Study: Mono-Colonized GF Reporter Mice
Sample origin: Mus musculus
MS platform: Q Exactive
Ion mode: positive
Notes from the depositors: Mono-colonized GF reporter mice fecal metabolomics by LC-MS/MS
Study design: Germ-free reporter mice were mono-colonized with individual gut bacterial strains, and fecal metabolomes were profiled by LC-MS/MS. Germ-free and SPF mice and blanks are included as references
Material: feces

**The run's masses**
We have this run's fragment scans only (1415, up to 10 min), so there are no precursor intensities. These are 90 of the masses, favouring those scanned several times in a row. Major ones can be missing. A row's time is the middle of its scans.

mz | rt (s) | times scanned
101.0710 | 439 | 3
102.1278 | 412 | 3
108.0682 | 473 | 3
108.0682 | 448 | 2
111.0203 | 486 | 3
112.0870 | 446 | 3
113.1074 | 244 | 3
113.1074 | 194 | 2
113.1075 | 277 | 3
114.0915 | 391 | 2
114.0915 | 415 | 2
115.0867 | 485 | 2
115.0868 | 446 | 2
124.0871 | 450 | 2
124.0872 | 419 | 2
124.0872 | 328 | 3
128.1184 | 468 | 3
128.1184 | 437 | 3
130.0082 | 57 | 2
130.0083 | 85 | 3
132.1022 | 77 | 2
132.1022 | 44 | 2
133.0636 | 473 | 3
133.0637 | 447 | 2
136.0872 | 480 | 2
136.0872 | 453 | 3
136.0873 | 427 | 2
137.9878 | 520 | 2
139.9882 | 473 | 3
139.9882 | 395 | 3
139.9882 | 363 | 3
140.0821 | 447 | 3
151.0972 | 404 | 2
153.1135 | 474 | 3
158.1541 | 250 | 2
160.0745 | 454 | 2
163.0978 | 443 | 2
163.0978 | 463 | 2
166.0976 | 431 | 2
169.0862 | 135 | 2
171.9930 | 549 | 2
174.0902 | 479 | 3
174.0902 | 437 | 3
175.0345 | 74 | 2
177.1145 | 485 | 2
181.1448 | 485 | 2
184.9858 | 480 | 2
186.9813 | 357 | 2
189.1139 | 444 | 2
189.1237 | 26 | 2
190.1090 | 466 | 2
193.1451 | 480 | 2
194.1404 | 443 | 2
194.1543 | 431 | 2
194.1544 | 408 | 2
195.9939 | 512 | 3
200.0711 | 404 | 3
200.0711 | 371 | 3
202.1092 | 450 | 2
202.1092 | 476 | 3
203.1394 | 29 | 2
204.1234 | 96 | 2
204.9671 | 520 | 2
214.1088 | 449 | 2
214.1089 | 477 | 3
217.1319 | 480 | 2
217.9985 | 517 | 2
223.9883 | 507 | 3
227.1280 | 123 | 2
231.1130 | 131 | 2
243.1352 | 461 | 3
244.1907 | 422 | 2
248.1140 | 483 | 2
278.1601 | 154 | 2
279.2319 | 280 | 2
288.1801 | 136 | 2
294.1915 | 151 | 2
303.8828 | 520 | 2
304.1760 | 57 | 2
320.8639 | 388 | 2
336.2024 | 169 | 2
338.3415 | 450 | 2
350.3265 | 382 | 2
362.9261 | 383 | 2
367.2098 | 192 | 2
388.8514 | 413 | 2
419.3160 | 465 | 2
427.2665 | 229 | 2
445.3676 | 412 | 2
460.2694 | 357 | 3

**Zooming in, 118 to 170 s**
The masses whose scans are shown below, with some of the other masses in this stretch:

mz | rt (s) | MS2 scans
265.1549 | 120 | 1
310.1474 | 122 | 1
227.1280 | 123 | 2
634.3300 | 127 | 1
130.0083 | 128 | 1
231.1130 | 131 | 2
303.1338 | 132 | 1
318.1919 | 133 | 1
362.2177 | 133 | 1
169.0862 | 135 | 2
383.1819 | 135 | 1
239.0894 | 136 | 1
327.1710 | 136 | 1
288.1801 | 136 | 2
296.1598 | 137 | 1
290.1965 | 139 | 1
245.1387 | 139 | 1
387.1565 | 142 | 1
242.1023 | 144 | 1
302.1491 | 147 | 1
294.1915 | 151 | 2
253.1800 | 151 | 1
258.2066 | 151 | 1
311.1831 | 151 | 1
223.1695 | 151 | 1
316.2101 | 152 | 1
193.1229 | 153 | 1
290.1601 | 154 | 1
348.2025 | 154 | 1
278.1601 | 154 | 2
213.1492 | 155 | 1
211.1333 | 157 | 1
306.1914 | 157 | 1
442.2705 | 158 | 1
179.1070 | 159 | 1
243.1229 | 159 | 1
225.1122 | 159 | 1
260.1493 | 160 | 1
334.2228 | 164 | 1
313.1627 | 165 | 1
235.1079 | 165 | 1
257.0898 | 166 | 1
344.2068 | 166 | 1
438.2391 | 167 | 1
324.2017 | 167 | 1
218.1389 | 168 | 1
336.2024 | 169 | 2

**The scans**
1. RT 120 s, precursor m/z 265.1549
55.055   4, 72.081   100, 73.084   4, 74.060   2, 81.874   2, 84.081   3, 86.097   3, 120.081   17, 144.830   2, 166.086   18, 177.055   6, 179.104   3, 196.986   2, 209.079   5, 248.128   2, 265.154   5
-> Putatively Valylphenylalanine (C14H20N2O3, [M+H]+): c1(CC(NC(=O)C(N)C(C)C)C(=O)O)ccccc1.
Fragment ions:
- m/z 55.055 C4H7+
- m/z 72.081 C4H10N+ valine immonium
- m/z 84.081 C5H10N+
- m/z 86.097 C5H12N+
- m/z 120.081 C8H10N+ phenylalanine immonium
- m/z 166.086 C9H12NO2+ from *NC(Cc1ccccc1)C(=O)O
- m/z 265.154 C14H21N2O3+ (precursor)

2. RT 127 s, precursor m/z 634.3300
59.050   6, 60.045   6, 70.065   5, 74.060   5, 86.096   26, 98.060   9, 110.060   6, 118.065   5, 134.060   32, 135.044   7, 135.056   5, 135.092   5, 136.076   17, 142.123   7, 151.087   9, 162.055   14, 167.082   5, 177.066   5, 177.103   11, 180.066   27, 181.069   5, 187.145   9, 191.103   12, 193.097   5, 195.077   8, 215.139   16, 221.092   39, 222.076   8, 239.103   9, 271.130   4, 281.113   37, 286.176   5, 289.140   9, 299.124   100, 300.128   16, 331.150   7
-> Best ion formula, uncertain: C27H48N5O12+.
Fragment ions:
- m/z 59.050 C3H7O+
- m/z 60.045 C2H6NO+
- m/z 70.065 C4H8N+
- m/z 74.060 C3H8NO+
- m/z 86.096 C5H12N+
- m/z 98.060 C5H8NO+
- m/z 110.060 C6H8NO+
- m/z 118.065 C8H8N+
- m/z 134.060 C8H8NO+
- m/z 135.044 C8H7O2+
- m/z 135.056 C7H7N2O+
- m/z 135.092 C8H11N2+
- m/z 136.076 C8H10NO+
- m/z 142.123 C8H16NO+
- m/z 151.087 C8H11N2O+
- m/z 162.055 C9H8NO2+
- m/z 167.082 C8H11N2O2+
- m/z 177.066 C9H9N2O2+
- m/z 177.103 C10H13N2O+
- m/z 180.066 C9H10NO3+
- m/z 187.145 C9H19N2O2+
- m/z 191.103 C7H15N2O4+
- m/z 193.097 C10H13N2O2+
- m/z 195.077 C9H11N2O3+
- m/z 215.139 C10H19N2O3+
- m/z 221.092 C11H13N2O3+
- m/z 222.076 C11H12NO4+
- m/z 239.103 C11H15N2O4+
- m/z 271.130 C12H19N2O5+
- m/z 281.113 C13H17N2O5+
- m/z 286.176 C13H24N3O4+
- m/z 289.140 C12H21N2O6+
- m/z 299.124 C13H19N2O6+
- m/z 331.150 C14H23N2O7+

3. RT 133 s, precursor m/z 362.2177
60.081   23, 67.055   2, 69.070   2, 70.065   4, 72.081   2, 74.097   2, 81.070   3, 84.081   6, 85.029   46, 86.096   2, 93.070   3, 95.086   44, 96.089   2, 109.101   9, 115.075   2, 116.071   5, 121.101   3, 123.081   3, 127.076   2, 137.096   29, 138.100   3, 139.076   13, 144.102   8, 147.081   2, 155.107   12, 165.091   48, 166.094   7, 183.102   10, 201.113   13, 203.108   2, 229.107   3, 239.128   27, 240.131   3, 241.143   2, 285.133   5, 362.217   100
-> Lipid CAR 10:1;O3 (C17H31NO7, [M+H]+); chains and positions are not fixed.
Fragment ions:
- m/z 60.081 C3H10N+
- m/z 67.055 C5H7+
- m/z 70.065 C4H8N+
- m/z 72.081 C4H10N+
- m/z 74.097 C4H12N+
- m/z 81.070 C6H9+
- m/z 84.081 C5H10N+
- m/z 85.029 C4H5O2+
- m/z 86.096 C5H12N+
- m/z 93.070 C7H9+
- m/z 95.086 C7H11+
- m/z 109.101 C8H13+
- m/z 115.075 C6H11O2+
- m/z 116.071 C5H10NO2+
- m/z 121.101 C9H13+
- m/z 123.081 C8H11O+
- m/z 127.076 C7H11O2+
- m/z 137.096 C9H13O+
- m/z 139.076 C8H11O2+
- m/z 144.102 C7H14NO2+
- m/z 155.107 C9H15O2+
- m/z 165.091 C10H13O2+
- m/z 183.102 C10H15O3+
- m/z 201.113 C10H17O4+
- m/z 229.107 C11H17O5+
- m/z 241.143 C13H21O4+
- m/z 285.133 C14H21O6+
- m/z 362.217 C17H32NO7+ (precursor)

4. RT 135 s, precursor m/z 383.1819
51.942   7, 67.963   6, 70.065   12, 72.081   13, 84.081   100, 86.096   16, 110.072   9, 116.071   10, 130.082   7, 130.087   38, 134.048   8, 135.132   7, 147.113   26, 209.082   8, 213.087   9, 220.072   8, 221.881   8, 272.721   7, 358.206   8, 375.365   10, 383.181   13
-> Ranked ion formulas (unconfirmed): C18H27N2O7+, score 0.11. Fragments with one fitting formula: 147.113 C6H15N2O2+, 130.087 C6H12NO2+, 116.071 C5H10NO2+, 110.072 C5H8N3+, 86.096 C5H12N+, 84.081 C5H10N+, 72.081 C4H10N+, 70.065 C4H8N+.

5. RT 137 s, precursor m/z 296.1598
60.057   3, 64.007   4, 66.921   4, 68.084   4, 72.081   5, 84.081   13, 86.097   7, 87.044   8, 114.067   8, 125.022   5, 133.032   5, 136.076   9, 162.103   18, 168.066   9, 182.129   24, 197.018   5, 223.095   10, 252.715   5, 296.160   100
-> Best ion formula, uncertain: C14H22N3O4+. A better scan would help confirm this.
Fragment ions:
- m/z 72.081 C4H10N+
- m/z 84.081 C5H10N+
- m/z 86.097 C5H12N+
- m/z 87.044 C4H7O2+
- m/z 114.067 C4H8N3O+
- m/z 125.022 C4H3N3O2+•
- m/z 136.076 C8H10NO+
- m/z 162.103 C9H12N3+
- m/z 168.066 C8H10NO3+
- m/z 182.129 C9H16N3O+
- m/z 223.095 C10H13N3O3+•
- m/z 296.160 C14H22N3O4+ (precursor)

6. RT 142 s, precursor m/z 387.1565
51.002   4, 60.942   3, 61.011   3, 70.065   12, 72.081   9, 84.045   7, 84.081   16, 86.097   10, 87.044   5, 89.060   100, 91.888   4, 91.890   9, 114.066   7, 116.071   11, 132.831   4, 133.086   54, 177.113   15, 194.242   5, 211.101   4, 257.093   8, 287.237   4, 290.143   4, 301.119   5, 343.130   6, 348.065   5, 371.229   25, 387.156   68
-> Fragments with one fitting formula: 133.086 C6H13O3+, 116.071 C5H10NO2+, 114.066 C4H8N3O+, 89.060 C4H9O2+, 86.097 C5H12N+, 84.081 C5H10N+, 84.045 C4H6NO+, 72.081 C4H10N+, 70.065 C4H8N+.

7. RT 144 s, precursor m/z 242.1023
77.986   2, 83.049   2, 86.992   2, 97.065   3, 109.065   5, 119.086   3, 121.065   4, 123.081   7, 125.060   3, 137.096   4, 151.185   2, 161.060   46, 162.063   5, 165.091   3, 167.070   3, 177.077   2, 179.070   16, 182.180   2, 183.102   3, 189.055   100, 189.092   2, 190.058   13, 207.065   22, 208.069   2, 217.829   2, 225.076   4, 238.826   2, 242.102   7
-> The ion is C11H16NO5+.
Fragment ions:
- m/z 109.065 C7H9O+
- m/z 121.065 C8H9O+
- m/z 123.081 C8H11O+
- m/z 137.096 C9H13O+
- m/z 161.060 C10H9O2+
- m/z 179.070 C10H11O3+ (loss of CH5NO2)
- m/z 189.055 C11H9O3+ (loss of 2 H2O + NH3)
- m/z 207.065 C11H11O4+ (loss of H2O + NH3)
- m/z 242.102 C11H16NO5+ (precursor)

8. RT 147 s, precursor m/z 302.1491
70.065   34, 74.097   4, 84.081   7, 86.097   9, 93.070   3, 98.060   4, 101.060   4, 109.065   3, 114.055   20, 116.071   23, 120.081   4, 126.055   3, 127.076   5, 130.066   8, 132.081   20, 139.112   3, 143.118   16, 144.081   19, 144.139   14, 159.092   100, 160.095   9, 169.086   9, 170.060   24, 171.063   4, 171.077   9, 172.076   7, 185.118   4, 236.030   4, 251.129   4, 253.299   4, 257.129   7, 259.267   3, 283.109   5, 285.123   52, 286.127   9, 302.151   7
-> trp-pro, NC(Cc1c[nH]c2ccccc12)C(=O)N1CCCC1C(=O)O or a close isomer (C16H19N3O3, [M+H]+).
Fragment ions:
- m/z 70.065 C4H8N+
- m/z 74.097 C4H12N+
- m/z 84.081 C5H10N+
- m/z 86.097 C5H12N+
- m/z 98.060 C5H8NO+
- m/z 101.060 C5H9O2+
- m/z 114.055 C5H8NO2+
- m/z 116.071 C5H10NO2+
- m/z 127.076 C7H11O2+
- m/z 130.066 C9H8N+
- m/z 132.081 C9H10N+
- m/z 143.118 C7H15N2O+
- m/z 144.081 C10H10N+
- m/z 159.092 C10H11N2+
- m/z 169.086 C9H13O3+
- m/z 170.060 C11H8NO+
- m/z 171.077 C7H11N2O3+
- m/z 172.076 C11H10NO+
- m/z 185.118 C10H17O3+
- m/z 257.129 C15H17N2O2+ (loss of CH3NO)
- m/z 285.123 C16H17N2O3+ (loss of NH3)
- m/z 302.151 C16H20N3O3+ (precursor)

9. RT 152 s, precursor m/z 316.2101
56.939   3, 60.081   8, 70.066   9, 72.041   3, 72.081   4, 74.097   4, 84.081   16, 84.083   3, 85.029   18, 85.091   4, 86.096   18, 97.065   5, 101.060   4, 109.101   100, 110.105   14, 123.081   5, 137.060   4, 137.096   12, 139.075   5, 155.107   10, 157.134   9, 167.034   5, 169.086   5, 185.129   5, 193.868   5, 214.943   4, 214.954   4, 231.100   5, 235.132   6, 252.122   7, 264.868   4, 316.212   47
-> A weak lead: CAR 9:1;O, C16H29NO5, [M+H]+.
Fragment ions:
- m/z 60.081 C3H10N+
- m/z 70.066 C4H8N+
- m/z 84.081 C5H10N+
- m/z 85.029 C4H5O2+
- m/z 86.096 C5H12N+
- m/z 97.065 C6H9O+
- m/z 109.101 C8H13+
- m/z 123.081 C8H11O+
- m/z 137.096 C9H13O+
- m/z 139.075 C8H11O2+
- m/z 155.107 C9H15O2+
- m/z 167.034 C8H7O4+
- m/z 169.086 C9H13O3+
- m/z 235.132 C14H19O3+
- m/z 316.212 C16H30NO5+ (precursor)

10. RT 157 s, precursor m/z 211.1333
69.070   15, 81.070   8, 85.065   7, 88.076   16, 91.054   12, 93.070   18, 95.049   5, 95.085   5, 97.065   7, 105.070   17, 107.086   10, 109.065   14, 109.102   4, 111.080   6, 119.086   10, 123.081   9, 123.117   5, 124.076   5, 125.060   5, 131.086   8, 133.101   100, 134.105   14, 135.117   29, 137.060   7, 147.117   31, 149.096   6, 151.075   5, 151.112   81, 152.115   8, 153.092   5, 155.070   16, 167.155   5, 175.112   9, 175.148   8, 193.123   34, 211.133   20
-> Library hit: Jasmonic acid; C12H18O3; [M+H]+; CCC=CCC1C(=O)CCC1CC(=O)O.
Fragment ions:
- m/z 69.070 C5H9+ from *CC=CCC
- m/z 81.070 C6H9+
- m/z 85.065 C5H9O+
- m/z 91.054 C7H7+
- m/z 93.070 C7H9+
- m/z 95.049 C6H7O+
- m/z 95.085 C7H11+
- m/z 97.065 C6H9O+
- m/z 105.070 C8H9+
- m/z 107.086 C8H11+
- m/z 109.065 C7H9O+
- m/z 109.102 C8H13+
- m/z 119.086 C9H11+ (loss of C3H8O3)
- m/z 123.081 C8H11O+ (loss of C4H8O2)
- m/z 123.117 C9H15+ (loss of C3H4O3)
- m/z 125.060 C7H9O2+ (loss of C5H10O)
- m/z 131.086 C10H11+
- m/z 133.101 C10H13+ (loss of C2H6O3)
- m/z 137.060 C8H9O2+ (loss of C4H10O)
- m/z 147.117 C11H15+ (loss of CH2O2 + H2O)
- m/z 149.096 C10H13O+ (loss of C2H6O2)
- m/z 151.075 C9H11O2+ (loss of C3H8O)
- m/z 151.112 C10H15O+ from *C1CCC(=O)C1CC=CCC
- m/z 155.070 C8H11O3+ from *CC1C(=O)CCC1CC(=O)O
- m/z 175.112 C12H15O+ (loss of 2 H2O)
- m/z 193.123 C12H17O2+ (loss of H2O)
- m/z 211.133 C12H19O3+ (precursor)

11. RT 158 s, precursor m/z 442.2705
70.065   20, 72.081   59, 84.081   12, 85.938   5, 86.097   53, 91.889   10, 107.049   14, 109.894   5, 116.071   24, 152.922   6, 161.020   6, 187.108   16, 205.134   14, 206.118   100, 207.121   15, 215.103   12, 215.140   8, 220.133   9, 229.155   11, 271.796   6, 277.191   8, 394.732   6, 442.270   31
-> C25H36N3O4+; most likely C25H35N3O4 as [M+H]+. No structure assigned. Class: Phenols.
Fragment ions:
- m/z 70.065 C4H8N+
- m/z 72.081 C4H10N+
- m/z 84.081 C5H10N+
- m/z 86.097 C5H12N+
- m/z 107.049 C7H7O+
- m/z 116.071 C5H10NO2+
- m/z 187.108 C8H15N2O3+
- m/z 205.134 C12H17N2O+
- m/z 206.118 C12H16NO2+
- m/z 215.103 C9H15N2O4+
- m/z 215.140 C10H19N2O3+
- m/z 220.133 C13H18NO2+
- m/z 229.155 C11H21N2O3+
- m/z 277.191 C16H25N2O2+
- m/z 442.270 C25H36N3O4+ (precursor)
Structure candidates for C25H35N3O4 [M+H]+, most likely first:
- NCCCCN(CCCNC(=O)CCc1ccc(O)cc1)C(=O)CCc1ccc(O)cc1 (in silico) 0.09
- O=C(CCc1ccc(O)cc1)NCCCCNCCCNC(=O)CCc1ccc(O)cc1 (in silico) 0.05
- other 0.86

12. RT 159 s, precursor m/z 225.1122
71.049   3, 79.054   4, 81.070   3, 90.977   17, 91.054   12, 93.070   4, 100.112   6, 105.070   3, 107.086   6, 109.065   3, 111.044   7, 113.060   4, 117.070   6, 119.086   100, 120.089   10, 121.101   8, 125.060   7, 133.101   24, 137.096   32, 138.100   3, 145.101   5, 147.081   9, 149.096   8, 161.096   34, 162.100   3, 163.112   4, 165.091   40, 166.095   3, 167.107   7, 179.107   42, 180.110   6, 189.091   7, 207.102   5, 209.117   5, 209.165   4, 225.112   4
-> The ion is C12H17O4+.
Fragment ions:
- m/z 91.054 C7H7+
- m/z 107.086 C8H11+
- m/z 111.044 C6H7O2+
- m/z 113.060 C6H9O2+
- m/z 117.070 C9H9+
- m/z 119.086 C9H11+
- m/z 121.101 C9H13+
- m/z 125.060 C7H9O2+
- m/z 133.101 C10H13+ (loss of C2H4O4)
- m/z 137.096 C9H13O+ (loss of C3H4O3)
- m/z 145.101 C11H13+ (loss of CH4O4)
- m/z 147.081 C10H11O+ (loss of C2H6O3)
- m/z 149.096 C10H13O+ (loss of C2H4O3)
- m/z 161.096 C11H13O+ (loss of CH2O2 + H2O)
- m/z 165.091 C10H13O2+ (loss of C2H4O2)
- m/z 167.107 C10H15O2+ (loss of C2H2O2)
- m/z 179.107 C11H15O2+ (loss of CH2O2)
- m/z 189.091 C12H13O2+ (loss of 2 H2O)
- m/z 207.102 C12H15O3+ (loss of H2O)
- m/z 225.112 C12H17O4+ (precursor)

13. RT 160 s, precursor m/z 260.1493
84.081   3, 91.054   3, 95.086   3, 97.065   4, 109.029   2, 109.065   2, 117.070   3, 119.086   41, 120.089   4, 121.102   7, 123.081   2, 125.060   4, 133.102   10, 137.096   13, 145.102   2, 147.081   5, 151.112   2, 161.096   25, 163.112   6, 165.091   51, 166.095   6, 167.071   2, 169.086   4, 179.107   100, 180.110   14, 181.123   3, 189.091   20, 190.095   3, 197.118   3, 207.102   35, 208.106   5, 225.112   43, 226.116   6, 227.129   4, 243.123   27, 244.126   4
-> The ion is C12H22NO5+.
Fragment ions:
- m/z 119.086 C9H11+
- m/z 121.102 C9H13+
- m/z 125.060 C7H9O2+
- m/z 133.102 C10H13+
- m/z 137.096 C9H13O+
- m/z 147.081 C10H11O+
- m/z 161.096 C11H13O+
- m/z 163.112 C11H15O+
- m/z 165.091 C10H13O2+
- m/z 179.107 C11H15O2+
- m/z 189.091 C12H13O2+
- m/z 207.102 C12H15O3+ (loss of 2 H2O + NH3)
- m/z 225.112 C12H17O4+ (loss of H2O + NH3)
- m/z 243.123 C12H19O5+ (loss of NH3)

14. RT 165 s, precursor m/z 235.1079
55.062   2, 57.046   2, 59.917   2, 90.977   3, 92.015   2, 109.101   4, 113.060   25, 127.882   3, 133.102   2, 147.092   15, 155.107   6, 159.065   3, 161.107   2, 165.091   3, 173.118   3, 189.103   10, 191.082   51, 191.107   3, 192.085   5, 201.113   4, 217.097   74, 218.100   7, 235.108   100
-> [M+H]+ of C12H14N2O3; best candidate, uncertain: 4-(2-hydroxyethyl)-6,7-dimethyl-1H-quinoxaline-2,3-dione, Cc1cc2[nH]c(=O)c(=O)n(CCO)c2cc1C.
Fragment ions:
- m/z 109.101 C8H13+
- m/z 113.060 C6H9O2+
- m/z 147.092 C9H11N2+ (loss of C3H4O3)
- m/z 189.103 C11H13N2O+ (loss of CH2O2)
- m/z 191.082 C10H11N2O2+ (loss of C2H4O)
- m/z 217.097 C12H13N2O2+ (loss of H2O)
- m/z 235.108 C12H15N2O3+ (precursor)
Structure candidates for C12H14N2O3 [M+H]+, most likely first:
- 4-(2-hydroxyethyl)-6,7-dimethyl-1H-quinoxaline-2,3-dione, Cc1cc2[nH]c(=O)c(=O)n(CCO)c2cc1C 0.53
- other 0.47

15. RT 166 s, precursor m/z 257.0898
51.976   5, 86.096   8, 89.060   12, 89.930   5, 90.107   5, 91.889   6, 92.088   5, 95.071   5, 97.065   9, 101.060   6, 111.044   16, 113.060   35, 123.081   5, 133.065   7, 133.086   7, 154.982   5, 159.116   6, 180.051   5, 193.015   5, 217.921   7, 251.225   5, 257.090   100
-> Elutes with scan 14, and together they fit one molecule, C12H14N2O3, as [M+H]+ there and [M+Na]+ here. [M+Na]+ of C12H14N2O3; best candidate, uncertain: 4-(2-hydroxyethyl)-6,7-dimethyl-1H-quinoxaline-2,3-dione, Cc1cc2[nH]c(=O)c(=O)n(CCO)c2cc1C. Another ion of the same compound would help confirm this.
Fragment ions:
- m/z 97.065 C6H9O+
- m/z 101.060 C5H9O2+
- m/z 111.044 C6H7O2+
- m/z 113.060 C6H9O2+
- m/z 123.081 C8H11O+
- m/z 133.065 C9H9O+
- m/z 257.090 C12H14N2NaO3+ (precursor)

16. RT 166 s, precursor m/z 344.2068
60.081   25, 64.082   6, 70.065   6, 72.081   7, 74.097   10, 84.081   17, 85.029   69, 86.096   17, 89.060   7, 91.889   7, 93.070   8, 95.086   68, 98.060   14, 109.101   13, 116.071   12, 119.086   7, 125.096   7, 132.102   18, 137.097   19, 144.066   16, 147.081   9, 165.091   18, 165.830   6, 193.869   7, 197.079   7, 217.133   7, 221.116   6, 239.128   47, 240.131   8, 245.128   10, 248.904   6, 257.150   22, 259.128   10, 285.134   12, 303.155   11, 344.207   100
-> CAR 10:2;O2, C17H29NO6, [M+H]+; acylcarnitine by its class-specific fragments.
Fragment ions:
- m/z 60.081 C3H10N+
- m/z 70.065 C4H8N+
- m/z 72.081 C4H10N+
- m/z 74.097 C4H12N+
- m/z 84.081 C5H10N+
- m/z 85.029 C4H5O2+
- m/z 86.096 C5H12N+
- m/z 89.060 C4H9O2+
- m/z 93.070 C7H9+
- m/z 95.086 C7H11+
- m/z 98.060 C5H8NO+
- m/z 109.101 C8H13+
- m/z 116.071 C5H10NO2+
- m/z 119.086 C9H11+
- m/z 125.096 C8H13O+
- m/z 132.102 C6H14NO2+
- m/z 137.097 C9H13O+
- m/z 144.066 C6H10NO3+
- m/z 147.081 C10H11O+
- m/z 165.091 C10H13O2+
- m/z 239.128 C13H19O4+
- m/z 285.134 C14H21O6+ (loss of C3H9N)
- m/z 344.207 C17H30NO6+ (precursor)

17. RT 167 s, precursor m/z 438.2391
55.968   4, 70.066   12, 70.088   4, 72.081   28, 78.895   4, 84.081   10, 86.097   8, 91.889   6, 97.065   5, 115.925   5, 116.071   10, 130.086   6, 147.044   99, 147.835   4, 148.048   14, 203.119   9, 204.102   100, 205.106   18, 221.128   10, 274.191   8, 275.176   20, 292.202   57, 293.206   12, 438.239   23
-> Tentative: Dicoumaroyl Spermidine (C25H31N3O4, [M+H]+), O=C(C=Cc1ccc(O)cc1)NCCCCNCCCNC(=O)C=Cc1ccc(O)cc1, or a close isomer. Class: Benzenoids > Benzene and substituted derivatives.
Fragment ions:
- m/z 72.081 C4H10N+
- m/z 147.044 C9H7O2+
- m/z 203.119 C12H15N2O+
- m/z 204.102 C12H14NO2+
- m/z 221.128 C12H17N2O2+
- m/z 274.191 C16H24N3O+
- m/z 275.176 C16H23N2O2+
- m/z 292.202 C16H26N3O2+
- m/z 438.239 C25H32N3O4+ (precursor)

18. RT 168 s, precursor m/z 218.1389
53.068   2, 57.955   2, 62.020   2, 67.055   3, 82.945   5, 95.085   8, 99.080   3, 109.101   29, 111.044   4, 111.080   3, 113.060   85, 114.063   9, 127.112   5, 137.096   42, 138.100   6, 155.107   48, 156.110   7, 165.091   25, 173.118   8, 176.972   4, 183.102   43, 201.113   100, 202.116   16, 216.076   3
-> The ion is C10H20NO4+.
Fragment ions:
- m/z 95.085 C7H11+
- m/z 109.101 C8H13+
- m/z 111.044 C6H7O2+
- m/z 113.060 C6H9O2+
- m/z 127.112 C8H15O+ (loss of C2H5NO3)
- m/z 137.096 C9H13O+
- m/z 155.107 C9H15O2+ (loss of CH5NO2)
- m/z 165.091 C10H13O2+ (loss of 2 H2O + NH3)
- m/z 173.118 C9H17O3+ (loss of CH3NO)
- m/z 183.102 C10H15O3+ (loss of H2O + NH3)
- m/z 201.113 C10H17O4+ (loss of NH3)

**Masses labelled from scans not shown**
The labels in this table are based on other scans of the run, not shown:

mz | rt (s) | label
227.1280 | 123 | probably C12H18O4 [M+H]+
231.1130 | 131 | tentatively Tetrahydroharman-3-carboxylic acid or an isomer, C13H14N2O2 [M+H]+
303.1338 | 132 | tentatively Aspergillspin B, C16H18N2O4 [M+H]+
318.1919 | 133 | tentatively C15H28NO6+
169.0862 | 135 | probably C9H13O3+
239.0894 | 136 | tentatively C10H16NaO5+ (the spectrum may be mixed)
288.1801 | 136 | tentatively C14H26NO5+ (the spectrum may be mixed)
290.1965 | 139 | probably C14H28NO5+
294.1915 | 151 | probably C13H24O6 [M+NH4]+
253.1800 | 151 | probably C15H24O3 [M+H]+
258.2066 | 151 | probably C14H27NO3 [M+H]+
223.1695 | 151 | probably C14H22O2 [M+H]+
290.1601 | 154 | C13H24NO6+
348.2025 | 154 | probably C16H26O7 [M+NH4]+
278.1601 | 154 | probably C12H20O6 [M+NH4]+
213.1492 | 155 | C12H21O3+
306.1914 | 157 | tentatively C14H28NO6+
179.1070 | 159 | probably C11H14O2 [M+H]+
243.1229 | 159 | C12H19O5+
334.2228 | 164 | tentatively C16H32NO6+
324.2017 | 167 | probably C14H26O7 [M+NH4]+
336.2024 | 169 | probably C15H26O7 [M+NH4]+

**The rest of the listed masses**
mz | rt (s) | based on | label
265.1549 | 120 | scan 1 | putatively Valylphenylalanine, C14H20N2O3 [M+H]+
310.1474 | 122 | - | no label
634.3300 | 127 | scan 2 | tentatively C27H48N5O12+
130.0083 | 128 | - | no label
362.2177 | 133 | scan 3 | CAR 10:1;O3, C17H31NO7 [M+H]+
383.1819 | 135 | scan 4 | no label
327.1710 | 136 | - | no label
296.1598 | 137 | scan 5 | tentatively C14H22N3O4+
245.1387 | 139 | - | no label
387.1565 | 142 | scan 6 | no label
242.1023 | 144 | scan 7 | C11H16NO5+
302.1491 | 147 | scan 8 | trp-pro or an isomer, C16H19N3O3 [M+H]+
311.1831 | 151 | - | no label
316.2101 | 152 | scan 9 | tentatively CAR 9:1;O, C16H29NO5 [M+H]+
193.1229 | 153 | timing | probably [M+H-H2O]+ of the molecule that gives 211.1333 (putatively Jasmonic acid)
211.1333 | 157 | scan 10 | putatively Jasmonic acid, C12H18O3 [M+H]+
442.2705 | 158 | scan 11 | probably C25H35N3O4 [M+H]+
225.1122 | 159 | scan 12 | C12H17O4+
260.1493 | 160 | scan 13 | C12H22NO5+
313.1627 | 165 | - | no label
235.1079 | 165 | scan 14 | tentatively 4-(2-hydroxyethyl)-6,7-dimethyl-1H-quinoxaline-2,3-dione, C12H14N2O3 [M+H]+
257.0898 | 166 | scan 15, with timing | probably [M+Na]+ of the molecule that gives 235.1079 (C12H14N2O3)
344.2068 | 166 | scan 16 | CAR 10:2;O2, C17H29NO6 [M+H]+
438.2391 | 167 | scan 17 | tentatively Dicoumaroyl Spermidine or an isomer, C25H31N3O4 [M+H]+
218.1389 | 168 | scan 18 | C10H20NO4+

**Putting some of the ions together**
- At 157 s, 2 masses probably come from one molecule, putatively Jasmonic acid (C12H18O3): 211.1333 [M+H]+ and 193.1229 [M+H-H2O]+.
- At 165 s, 2 masses probably come from one molecule, tentatively 4-(2-hydroxyethyl)-6,7-dimethyl-1H-quinoxaline-2,3-dione (C12H14N2O3): 235.1079 [M+H]+ and 257.0898 [M+Na]+.